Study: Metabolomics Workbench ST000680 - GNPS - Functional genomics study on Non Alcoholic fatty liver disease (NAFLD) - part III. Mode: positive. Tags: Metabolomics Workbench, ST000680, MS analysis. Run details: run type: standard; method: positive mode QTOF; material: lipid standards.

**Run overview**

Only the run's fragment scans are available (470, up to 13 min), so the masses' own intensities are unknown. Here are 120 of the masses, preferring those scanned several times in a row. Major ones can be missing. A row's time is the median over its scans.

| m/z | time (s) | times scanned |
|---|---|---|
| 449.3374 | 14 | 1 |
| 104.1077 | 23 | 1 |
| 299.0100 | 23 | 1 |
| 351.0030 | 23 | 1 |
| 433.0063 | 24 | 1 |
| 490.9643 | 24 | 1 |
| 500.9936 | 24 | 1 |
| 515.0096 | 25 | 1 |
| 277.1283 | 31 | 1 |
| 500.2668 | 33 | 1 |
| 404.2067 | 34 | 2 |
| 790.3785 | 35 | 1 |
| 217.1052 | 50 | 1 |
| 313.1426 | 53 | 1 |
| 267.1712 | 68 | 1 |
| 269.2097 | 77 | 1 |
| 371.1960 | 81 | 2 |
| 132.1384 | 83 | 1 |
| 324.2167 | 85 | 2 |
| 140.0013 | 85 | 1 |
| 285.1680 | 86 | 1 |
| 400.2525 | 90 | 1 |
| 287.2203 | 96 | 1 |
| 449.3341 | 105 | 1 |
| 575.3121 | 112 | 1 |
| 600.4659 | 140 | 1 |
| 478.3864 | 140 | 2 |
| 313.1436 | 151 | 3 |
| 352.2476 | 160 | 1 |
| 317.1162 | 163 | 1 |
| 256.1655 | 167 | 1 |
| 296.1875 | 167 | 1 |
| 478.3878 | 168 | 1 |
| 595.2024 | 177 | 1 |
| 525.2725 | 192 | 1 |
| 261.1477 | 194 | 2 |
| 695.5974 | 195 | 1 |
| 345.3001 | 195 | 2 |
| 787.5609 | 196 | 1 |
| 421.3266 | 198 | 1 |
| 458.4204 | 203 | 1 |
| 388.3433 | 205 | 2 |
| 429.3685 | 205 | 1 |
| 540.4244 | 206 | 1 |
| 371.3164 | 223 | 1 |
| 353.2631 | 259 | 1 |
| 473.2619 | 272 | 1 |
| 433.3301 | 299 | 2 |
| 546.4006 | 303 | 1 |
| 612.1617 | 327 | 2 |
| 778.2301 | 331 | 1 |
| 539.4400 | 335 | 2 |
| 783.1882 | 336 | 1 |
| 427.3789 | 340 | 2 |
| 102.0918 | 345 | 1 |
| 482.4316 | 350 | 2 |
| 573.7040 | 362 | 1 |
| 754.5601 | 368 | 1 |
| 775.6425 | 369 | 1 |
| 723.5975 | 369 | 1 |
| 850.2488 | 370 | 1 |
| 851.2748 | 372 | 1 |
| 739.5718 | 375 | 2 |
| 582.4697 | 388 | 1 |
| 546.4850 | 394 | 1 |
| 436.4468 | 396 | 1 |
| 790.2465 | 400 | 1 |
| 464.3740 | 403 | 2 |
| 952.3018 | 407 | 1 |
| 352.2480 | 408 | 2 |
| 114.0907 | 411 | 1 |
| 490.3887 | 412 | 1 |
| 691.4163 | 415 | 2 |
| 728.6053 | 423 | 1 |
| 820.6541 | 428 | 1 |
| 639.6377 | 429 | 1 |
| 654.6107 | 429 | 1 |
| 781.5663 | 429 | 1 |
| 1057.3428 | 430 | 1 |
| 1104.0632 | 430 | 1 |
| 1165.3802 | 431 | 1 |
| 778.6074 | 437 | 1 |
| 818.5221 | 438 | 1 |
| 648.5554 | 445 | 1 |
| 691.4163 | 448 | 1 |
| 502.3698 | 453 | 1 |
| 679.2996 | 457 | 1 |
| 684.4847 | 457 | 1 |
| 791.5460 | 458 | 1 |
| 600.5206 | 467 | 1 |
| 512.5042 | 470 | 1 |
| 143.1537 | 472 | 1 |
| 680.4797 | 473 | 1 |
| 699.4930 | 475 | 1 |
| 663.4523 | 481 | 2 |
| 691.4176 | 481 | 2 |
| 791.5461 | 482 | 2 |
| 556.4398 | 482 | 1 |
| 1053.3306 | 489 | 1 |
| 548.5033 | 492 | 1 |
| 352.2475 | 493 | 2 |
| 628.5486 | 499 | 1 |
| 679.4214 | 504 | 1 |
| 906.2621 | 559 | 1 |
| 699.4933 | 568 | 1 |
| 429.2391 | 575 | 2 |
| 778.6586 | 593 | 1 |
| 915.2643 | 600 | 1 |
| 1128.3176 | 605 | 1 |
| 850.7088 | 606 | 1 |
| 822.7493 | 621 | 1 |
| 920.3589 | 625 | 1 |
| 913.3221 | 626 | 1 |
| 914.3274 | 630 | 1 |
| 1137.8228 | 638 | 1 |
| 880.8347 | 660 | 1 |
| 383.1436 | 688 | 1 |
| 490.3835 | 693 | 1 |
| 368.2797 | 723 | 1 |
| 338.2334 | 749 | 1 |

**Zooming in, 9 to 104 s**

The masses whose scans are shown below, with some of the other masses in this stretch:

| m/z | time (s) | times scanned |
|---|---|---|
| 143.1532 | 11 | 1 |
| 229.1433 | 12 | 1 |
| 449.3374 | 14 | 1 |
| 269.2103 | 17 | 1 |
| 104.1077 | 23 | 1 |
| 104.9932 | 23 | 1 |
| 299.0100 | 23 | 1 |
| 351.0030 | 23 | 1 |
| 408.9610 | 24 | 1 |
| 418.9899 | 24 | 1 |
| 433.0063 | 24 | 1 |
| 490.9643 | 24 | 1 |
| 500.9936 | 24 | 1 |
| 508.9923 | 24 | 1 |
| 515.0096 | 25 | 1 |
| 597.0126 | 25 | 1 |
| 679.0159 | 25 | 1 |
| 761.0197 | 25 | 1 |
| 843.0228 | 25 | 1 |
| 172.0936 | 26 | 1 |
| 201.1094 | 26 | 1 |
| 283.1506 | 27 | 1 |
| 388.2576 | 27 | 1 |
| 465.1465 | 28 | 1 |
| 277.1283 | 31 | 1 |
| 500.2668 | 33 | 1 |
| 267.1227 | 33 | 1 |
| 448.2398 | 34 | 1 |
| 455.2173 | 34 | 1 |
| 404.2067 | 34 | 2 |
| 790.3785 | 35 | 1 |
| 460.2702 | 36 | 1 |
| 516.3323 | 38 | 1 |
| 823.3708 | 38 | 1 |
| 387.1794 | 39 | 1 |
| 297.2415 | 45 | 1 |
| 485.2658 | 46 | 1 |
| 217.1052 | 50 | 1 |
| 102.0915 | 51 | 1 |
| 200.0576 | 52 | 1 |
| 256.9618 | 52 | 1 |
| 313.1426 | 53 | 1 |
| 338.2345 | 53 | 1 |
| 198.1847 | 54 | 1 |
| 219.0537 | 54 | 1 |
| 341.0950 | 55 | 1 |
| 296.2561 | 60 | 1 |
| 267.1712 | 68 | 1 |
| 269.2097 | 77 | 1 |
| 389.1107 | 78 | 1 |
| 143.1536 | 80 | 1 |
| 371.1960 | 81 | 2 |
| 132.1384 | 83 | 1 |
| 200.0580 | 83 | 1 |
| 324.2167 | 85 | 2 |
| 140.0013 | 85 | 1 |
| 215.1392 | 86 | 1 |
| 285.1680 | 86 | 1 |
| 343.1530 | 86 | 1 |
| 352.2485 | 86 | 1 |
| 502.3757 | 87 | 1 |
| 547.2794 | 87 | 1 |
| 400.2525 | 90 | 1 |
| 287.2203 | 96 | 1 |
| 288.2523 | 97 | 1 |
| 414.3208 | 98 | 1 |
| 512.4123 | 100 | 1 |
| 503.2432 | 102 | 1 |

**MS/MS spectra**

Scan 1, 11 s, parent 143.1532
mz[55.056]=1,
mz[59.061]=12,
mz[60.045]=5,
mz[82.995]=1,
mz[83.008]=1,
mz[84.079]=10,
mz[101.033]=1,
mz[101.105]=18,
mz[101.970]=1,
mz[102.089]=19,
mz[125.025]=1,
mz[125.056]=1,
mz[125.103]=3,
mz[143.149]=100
Losses from the precursor: C3H9N to 84.079. Low-mass fragments fit 84.079 C5H10N+, 59.061 C2H7N2+. Possible markers: 84.079 (lysine or pipecolate immonium).

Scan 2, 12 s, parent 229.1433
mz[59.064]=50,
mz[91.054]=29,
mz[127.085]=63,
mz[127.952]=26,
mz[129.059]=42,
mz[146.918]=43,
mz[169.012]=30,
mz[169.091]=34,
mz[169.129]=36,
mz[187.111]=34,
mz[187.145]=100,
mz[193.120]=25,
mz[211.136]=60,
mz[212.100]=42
Best ion formula, uncertain: C12H21O4+. This spectrum alone may not be enough to confirm it.

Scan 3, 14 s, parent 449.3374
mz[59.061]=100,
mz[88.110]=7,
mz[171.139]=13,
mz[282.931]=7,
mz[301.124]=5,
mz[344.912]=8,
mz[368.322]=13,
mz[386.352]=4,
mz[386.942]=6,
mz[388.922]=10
Low-mass fragments fit 59.061 C2H7N2+. Candidate ion formulas, none certain: C26H45N2O4+, score 0.10.

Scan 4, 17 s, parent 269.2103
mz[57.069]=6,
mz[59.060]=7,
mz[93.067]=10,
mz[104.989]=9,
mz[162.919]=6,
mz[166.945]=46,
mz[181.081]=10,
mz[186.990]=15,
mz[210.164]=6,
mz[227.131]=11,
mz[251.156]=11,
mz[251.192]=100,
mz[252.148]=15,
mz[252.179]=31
Low-mass fragments fit 59.060 C2H7N2+, 57.069 C4H9+.

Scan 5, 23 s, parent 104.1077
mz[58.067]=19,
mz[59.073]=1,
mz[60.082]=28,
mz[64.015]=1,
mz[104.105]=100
Losses from the precursor: C2H6O to 58.067. Low-mass fragments fit 60.082 C3H10N+.

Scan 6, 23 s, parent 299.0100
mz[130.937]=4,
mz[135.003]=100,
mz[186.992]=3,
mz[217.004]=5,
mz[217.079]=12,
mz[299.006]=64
Candidate ion formulas, none certain: C7H12N2O7PS+, score 0.10.

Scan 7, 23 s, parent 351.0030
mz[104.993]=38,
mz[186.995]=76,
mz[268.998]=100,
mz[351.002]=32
Likely salt cluster ion: C8H12O8Na5+. Estimated probability 0.88.

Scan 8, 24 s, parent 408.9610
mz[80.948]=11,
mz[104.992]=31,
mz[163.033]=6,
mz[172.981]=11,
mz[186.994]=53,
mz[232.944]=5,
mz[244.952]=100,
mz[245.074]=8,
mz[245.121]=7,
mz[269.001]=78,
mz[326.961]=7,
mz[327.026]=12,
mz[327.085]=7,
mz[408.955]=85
Likely salt cluster ion: C8H12O8ClNa6+. Estimated probability 0.92.

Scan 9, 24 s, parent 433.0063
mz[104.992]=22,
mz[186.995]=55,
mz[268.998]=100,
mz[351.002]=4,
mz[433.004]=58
Likely salt cluster ion: C10H15O10Na6+. Estimated probability 0.83.

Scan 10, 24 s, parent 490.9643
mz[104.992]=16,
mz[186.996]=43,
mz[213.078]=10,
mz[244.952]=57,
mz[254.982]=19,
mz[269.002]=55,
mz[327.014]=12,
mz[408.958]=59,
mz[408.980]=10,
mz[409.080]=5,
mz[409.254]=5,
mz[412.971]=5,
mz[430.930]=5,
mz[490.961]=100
Likely salt cluster ion: C10H15O10ClNa7+. Estimated probability 0.64.

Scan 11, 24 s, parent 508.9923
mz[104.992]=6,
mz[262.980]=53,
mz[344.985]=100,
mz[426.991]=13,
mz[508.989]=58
Reads as inorganic or metal-containing ion. Estimated probability 0.80.

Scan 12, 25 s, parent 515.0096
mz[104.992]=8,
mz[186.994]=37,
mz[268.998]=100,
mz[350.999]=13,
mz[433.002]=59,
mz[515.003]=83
Likely salt cluster ion: C12H18O12Na7+. Estimated probability 0.92.

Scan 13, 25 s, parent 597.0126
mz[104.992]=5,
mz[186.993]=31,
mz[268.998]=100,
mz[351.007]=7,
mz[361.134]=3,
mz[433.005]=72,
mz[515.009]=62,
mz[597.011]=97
Likely salt cluster ion: C14H21O14Na8+. Estimated probability 0.87.

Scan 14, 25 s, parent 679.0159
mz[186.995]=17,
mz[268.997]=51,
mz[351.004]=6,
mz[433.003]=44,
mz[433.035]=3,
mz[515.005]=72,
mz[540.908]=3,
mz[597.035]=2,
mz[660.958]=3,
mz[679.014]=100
Likely salt cluster ion: C16H24O16Na9+. Estimated probability 0.87.

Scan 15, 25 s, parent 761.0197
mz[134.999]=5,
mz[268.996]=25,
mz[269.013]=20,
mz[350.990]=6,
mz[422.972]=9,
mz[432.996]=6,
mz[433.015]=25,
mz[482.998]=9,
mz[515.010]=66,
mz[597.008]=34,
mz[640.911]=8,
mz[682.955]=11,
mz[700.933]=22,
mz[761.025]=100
Likely salt cluster ion: C18H27O18Na10+. A better scan would help confirm this. Estimated probability 0.85.

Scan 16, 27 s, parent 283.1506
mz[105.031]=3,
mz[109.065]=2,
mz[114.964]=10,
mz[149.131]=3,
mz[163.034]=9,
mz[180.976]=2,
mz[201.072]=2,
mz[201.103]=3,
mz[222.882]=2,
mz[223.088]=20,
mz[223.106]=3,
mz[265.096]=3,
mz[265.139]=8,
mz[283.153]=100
Losses from the precursor: H2O to 265.139.

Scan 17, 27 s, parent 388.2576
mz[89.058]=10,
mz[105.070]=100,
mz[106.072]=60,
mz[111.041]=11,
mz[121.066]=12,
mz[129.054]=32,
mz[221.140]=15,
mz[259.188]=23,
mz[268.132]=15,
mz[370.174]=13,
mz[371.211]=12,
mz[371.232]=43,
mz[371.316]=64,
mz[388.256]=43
Losses from the precursor: NH3 to 371.232. Low-mass fragments fit 105.070 C8H9+.

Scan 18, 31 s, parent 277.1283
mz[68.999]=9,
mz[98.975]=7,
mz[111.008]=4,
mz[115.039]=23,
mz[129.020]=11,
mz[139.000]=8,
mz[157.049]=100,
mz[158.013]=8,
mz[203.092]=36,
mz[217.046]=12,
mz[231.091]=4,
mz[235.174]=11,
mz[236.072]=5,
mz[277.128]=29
Likely Triethyl citrate, CCOC(=O)CC(O)(CC(=O)OCC)C(=O)OCC (C12H20O7, [M+H]+). Estimated probability 0.71. Likely class: Carboxylic acids and derivatives.
Chance of each structure for C12H20O7 [M+H]+:
- Triethyl citrate, CCOC(=O)CC(O)(CC(=O)OCC)C(=O)OCC (0.71)
- CCOC(=O)C1OC(C)(OCC)OC1C(=O)OCC (0.05)
- diethyl 3-hydroxy-3-(2-methoxyacetyl)pentanedioate, CCOC(=O)CC(O)(CC(=O)OCC)C(=O)COC (0.04)
- none of these (0.20)
Peaks:
- m/z 111.008 C5H3O3+
- m/z 115.039 C5H7O3+ loss of C7H14O4
- m/z 157.049 C7H9O4+ loss of C5H12O3
- m/z 203.092 C9H15O5+ loss of C3H6O2
- m/z 277.128 C12H21O7+ precursor

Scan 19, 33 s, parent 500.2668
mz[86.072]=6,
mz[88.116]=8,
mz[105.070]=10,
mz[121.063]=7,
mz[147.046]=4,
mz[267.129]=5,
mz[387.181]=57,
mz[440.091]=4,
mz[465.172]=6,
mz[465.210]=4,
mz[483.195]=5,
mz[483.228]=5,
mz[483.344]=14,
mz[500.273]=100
Low-mass fragments fit 105.070 C8H9+. Candidate ion formulas, none certain: C25H42NO7S+, score 0.08.

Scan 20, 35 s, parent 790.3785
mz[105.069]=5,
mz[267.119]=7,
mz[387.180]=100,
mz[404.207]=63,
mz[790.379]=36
Best ion formula, uncertain: C44H56NO12+. This ion alone may not settle the call. Estimated probability 0.71.
Peaks:
- m/z 105.069 C8H9+
- m/z 387.180 C22H27O6+
- m/z 404.207 C22H30NO6+
- m/z 790.379 C44H56NO12+ precursor

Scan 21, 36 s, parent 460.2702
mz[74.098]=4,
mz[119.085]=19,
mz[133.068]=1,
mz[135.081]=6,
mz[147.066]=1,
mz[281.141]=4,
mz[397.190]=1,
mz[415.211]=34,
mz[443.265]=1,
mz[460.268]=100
Best ion formula, uncertain: C26H38NO6+. Estimated probability 0.59.
Peaks:
- m/z 74.098 C4H12N+
- m/z 119.085 C9H11+
- m/z 135.081 C9H11O+
- m/z 415.211 C24H31O6+ loss of C2H7N
- m/z 460.268 C26H38NO6+ precursor

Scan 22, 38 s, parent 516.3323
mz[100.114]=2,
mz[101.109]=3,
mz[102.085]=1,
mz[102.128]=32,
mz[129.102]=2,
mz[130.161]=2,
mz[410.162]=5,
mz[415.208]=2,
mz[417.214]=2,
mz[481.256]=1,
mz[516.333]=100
Low-mass fragments fit 102.128 C6H16N+. Candidate ion formulas, none certain: C30H46NO6+, score 0.12.

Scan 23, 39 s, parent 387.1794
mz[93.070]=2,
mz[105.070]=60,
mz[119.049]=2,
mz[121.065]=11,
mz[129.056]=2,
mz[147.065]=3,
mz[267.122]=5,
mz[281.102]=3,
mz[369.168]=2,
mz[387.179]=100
The ion is C22H27O6+. Estimated probability 0.99.
Peaks:
- m/z 105.070 C8H9+
- m/z 121.065 C8H9O+
- m/z 147.065 C6H11O4+
- m/z 267.122 C14H19O5+ loss of C8H8O
- m/z 281.102 C14H17O6+ loss of C8H10
- m/z 369.168 C22H25O5+ loss of H2O
- m/z 387.179 C22H27O6+ precursor

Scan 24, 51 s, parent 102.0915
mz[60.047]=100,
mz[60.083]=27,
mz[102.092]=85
Best ion formula, uncertain: C5H12NO+.

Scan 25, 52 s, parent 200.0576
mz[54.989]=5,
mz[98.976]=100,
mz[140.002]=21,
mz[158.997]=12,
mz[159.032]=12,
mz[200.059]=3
Likely calcium adduct ion: CaC7H14NO3+. Estimated probability 0.58.

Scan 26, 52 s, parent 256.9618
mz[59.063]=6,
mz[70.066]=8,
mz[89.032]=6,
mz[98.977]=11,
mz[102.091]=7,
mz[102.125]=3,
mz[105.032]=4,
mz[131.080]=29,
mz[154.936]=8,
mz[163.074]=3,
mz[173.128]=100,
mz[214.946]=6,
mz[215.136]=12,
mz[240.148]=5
Unassigned.

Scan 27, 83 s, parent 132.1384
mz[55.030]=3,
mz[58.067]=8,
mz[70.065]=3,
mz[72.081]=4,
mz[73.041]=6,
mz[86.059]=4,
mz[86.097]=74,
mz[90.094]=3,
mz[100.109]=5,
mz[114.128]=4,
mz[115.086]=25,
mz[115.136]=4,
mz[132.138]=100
C7H18NO+; most likely C7H17NO as [M+H]+. No structure assigned. Estimated probability 0.92.
Peaks:
- m/z 70.065 C4H8N+
- m/z 72.081 C4H10N+ loss of C3H8O
- m/z 86.097 C5H12N+ loss of C2H6O
- m/z 114.128 C7H16N+ loss of H2O
- m/z 132.138 C7H18NO+ precursor

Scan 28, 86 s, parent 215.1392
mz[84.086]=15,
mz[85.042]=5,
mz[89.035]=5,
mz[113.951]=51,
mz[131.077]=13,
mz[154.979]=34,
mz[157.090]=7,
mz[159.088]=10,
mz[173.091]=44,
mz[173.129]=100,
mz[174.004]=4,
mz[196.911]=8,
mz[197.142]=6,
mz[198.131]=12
Losses from the precursor: C2H2O to 173.129, C3H6 to 173.091.

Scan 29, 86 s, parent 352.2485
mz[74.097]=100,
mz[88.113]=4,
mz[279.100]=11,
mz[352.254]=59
The ion is C20H34NO4+. Estimated probability 0.95.
Peaks:
- m/z 74.097 C4H12N+
- m/z 88.113 C5H14N+

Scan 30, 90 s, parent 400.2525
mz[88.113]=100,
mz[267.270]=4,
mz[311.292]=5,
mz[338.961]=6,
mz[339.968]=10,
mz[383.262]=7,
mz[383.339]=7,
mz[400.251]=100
Low-mass fragments fit 88.113 C5H14N+. Candidate ion formulas, none certain: C21H38NO4S+, score 0.11.

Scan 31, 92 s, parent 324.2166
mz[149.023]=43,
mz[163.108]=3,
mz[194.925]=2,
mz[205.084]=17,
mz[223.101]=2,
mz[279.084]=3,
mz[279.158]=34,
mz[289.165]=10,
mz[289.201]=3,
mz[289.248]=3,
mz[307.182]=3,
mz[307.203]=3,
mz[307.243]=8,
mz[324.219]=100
The ion is C18H30NO4+. Estimated probability 0.91. Likely class: Benzene and substituted derivatives.
Peaks:
- m/z 149.023 C8H5O3+
- m/z 279.158 C16H23O4+ loss of C2H7N
- m/z 324.219 C18H30NO4+ precursor

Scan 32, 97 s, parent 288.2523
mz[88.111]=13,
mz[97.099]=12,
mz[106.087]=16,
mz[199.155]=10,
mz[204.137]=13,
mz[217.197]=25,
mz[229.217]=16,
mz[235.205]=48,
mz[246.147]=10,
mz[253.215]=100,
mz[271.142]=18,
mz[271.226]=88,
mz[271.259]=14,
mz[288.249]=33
The ion is C16H34NO3+. Estimated probability 0.92.
Chance of each structure for C16H30O3 [M+NH4]+:
- 8-Oxohexadecanoic acid, CCCCCCCCC(=O)CCCCCCC(=O)O (0.05)
- 11-Oxohexadecanoic acid, CCCCCC(=O)CCCCCCCCCC(=O)O (0.03)
- 9-Oxohexadecanoic acid, CCCCCCCC(=O)CCCCCCCC(=O)O (0.03)
- none of these (0.89)
Peaks:
- m/z 106.087 C4H12NO2+ loss of C12H22O
- m/z 229.217 C14H29O2+ loss of C2H5NO
- m/z 235.205 C16H27O+ loss of 2 H2O + NH3
- m/z 253.215 C16H29O2+ loss of H2O + NH3
- m/z 271.226 C16H31O3+ loss of NH3

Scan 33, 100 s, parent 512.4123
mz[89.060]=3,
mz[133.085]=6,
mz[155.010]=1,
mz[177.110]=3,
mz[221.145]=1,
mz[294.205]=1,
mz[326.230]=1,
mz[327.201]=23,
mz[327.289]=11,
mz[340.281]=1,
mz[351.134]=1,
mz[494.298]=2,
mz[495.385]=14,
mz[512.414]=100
Best ion formula, uncertain: C26H58NO8+. A better scan would help confirm this. Estimated probability 0.64.
Chance of each structure for C26H54O8 [M+NH4]+:
- Dodecylheptaglycol, CCCCCCCCCCCCOCCOCCOCCOCCOCCOCCOCCO (0.35)
- none of these (0.65)
Peaks:
- m/z 89.060 C4H9O2+
- m/z 133.085 C6H13O3+
- m/z 327.201 C14H31O8+ loss of C12H27N
- m/z 495.385 C26H55O8+ loss of NH3
- m/z 512.414 C26H58NO8+ precursor

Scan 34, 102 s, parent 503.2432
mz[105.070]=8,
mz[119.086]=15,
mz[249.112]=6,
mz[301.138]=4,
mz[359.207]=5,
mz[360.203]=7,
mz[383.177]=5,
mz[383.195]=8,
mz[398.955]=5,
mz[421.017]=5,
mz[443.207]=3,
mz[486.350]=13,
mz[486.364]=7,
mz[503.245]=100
Low-mass fragments fit 119.086 C9H11+, 105.070 C8H9+.

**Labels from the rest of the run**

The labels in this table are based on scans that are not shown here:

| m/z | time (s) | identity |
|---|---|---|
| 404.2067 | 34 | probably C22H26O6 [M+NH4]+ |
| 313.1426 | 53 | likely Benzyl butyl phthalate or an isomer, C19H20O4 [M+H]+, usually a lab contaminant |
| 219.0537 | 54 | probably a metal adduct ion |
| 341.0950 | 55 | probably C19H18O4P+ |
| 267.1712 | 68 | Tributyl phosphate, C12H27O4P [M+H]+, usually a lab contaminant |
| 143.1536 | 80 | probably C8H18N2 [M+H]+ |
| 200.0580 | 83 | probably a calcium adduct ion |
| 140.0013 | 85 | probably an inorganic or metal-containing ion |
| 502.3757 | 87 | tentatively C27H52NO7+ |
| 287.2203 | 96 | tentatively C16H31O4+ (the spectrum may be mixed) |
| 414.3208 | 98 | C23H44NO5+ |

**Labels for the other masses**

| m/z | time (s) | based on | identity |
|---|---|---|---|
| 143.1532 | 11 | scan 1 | unknown |
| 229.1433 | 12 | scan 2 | tentatively C12H21O4+ |
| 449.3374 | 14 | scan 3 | unknown |
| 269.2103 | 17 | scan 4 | unknown |
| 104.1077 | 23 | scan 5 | unknown |
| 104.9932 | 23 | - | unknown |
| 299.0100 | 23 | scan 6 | unknown |
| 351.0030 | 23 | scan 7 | probably a salt cluster ion |
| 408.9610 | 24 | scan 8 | probably a salt cluster ion |
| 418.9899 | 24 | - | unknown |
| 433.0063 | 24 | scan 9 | probably a salt cluster ion |
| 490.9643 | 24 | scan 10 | probably a salt cluster ion |
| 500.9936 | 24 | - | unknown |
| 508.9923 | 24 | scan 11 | probably an inorganic or metal-containing ion |
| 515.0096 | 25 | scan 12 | probably a salt cluster ion |
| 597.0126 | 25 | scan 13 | probably a salt cluster ion |
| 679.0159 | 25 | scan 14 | probably a salt cluster ion |
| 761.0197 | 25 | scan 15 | probably a salt cluster ion |
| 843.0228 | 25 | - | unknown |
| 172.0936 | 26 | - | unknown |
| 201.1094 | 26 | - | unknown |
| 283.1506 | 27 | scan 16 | unknown |
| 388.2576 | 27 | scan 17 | unknown |
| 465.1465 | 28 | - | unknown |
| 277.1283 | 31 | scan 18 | likely Triethyl citrate, C12H20O7 [M+H]+, usually a lab contaminant |
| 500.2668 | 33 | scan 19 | unknown |
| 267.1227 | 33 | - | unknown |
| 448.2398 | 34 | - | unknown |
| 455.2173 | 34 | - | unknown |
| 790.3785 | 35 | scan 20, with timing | probably [2M+NH4]+ of the molecule that gives 404.2067 (C22H26O6) |
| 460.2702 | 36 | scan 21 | tentatively C26H38NO6+ |
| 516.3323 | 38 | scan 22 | unknown |
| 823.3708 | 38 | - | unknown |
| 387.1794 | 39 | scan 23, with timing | probably [M+H]+ of the molecule that gives 404.2067 (C22H26O6) |
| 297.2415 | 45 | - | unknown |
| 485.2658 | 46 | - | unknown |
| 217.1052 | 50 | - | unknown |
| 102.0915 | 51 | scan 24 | tentatively C5H12NO+ |
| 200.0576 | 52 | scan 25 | probably a calcium adduct ion |
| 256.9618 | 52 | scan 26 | unknown |
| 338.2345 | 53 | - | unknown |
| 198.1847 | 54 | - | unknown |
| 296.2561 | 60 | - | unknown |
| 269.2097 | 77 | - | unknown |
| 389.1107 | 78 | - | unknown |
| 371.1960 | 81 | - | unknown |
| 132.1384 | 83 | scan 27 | probably C7H17NO [M+H]+ |
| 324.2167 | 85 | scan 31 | C18H30NO4+ |
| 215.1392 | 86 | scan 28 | unknown |
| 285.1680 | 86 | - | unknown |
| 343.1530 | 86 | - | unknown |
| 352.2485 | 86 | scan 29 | C20H34NO4+ |
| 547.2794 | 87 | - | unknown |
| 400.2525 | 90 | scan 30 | unknown |
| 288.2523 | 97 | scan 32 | C16H34NO3+ |
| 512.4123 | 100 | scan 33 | tentatively C26H58NO8+ |
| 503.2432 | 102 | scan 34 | unknown |

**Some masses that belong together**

- At 34 s, 3 masses probably come from one molecule, C22H26O6: 404.2067 [M+NH4]+, 387.1794 [M+H]+ and 790.3785 [2M+NH4]+.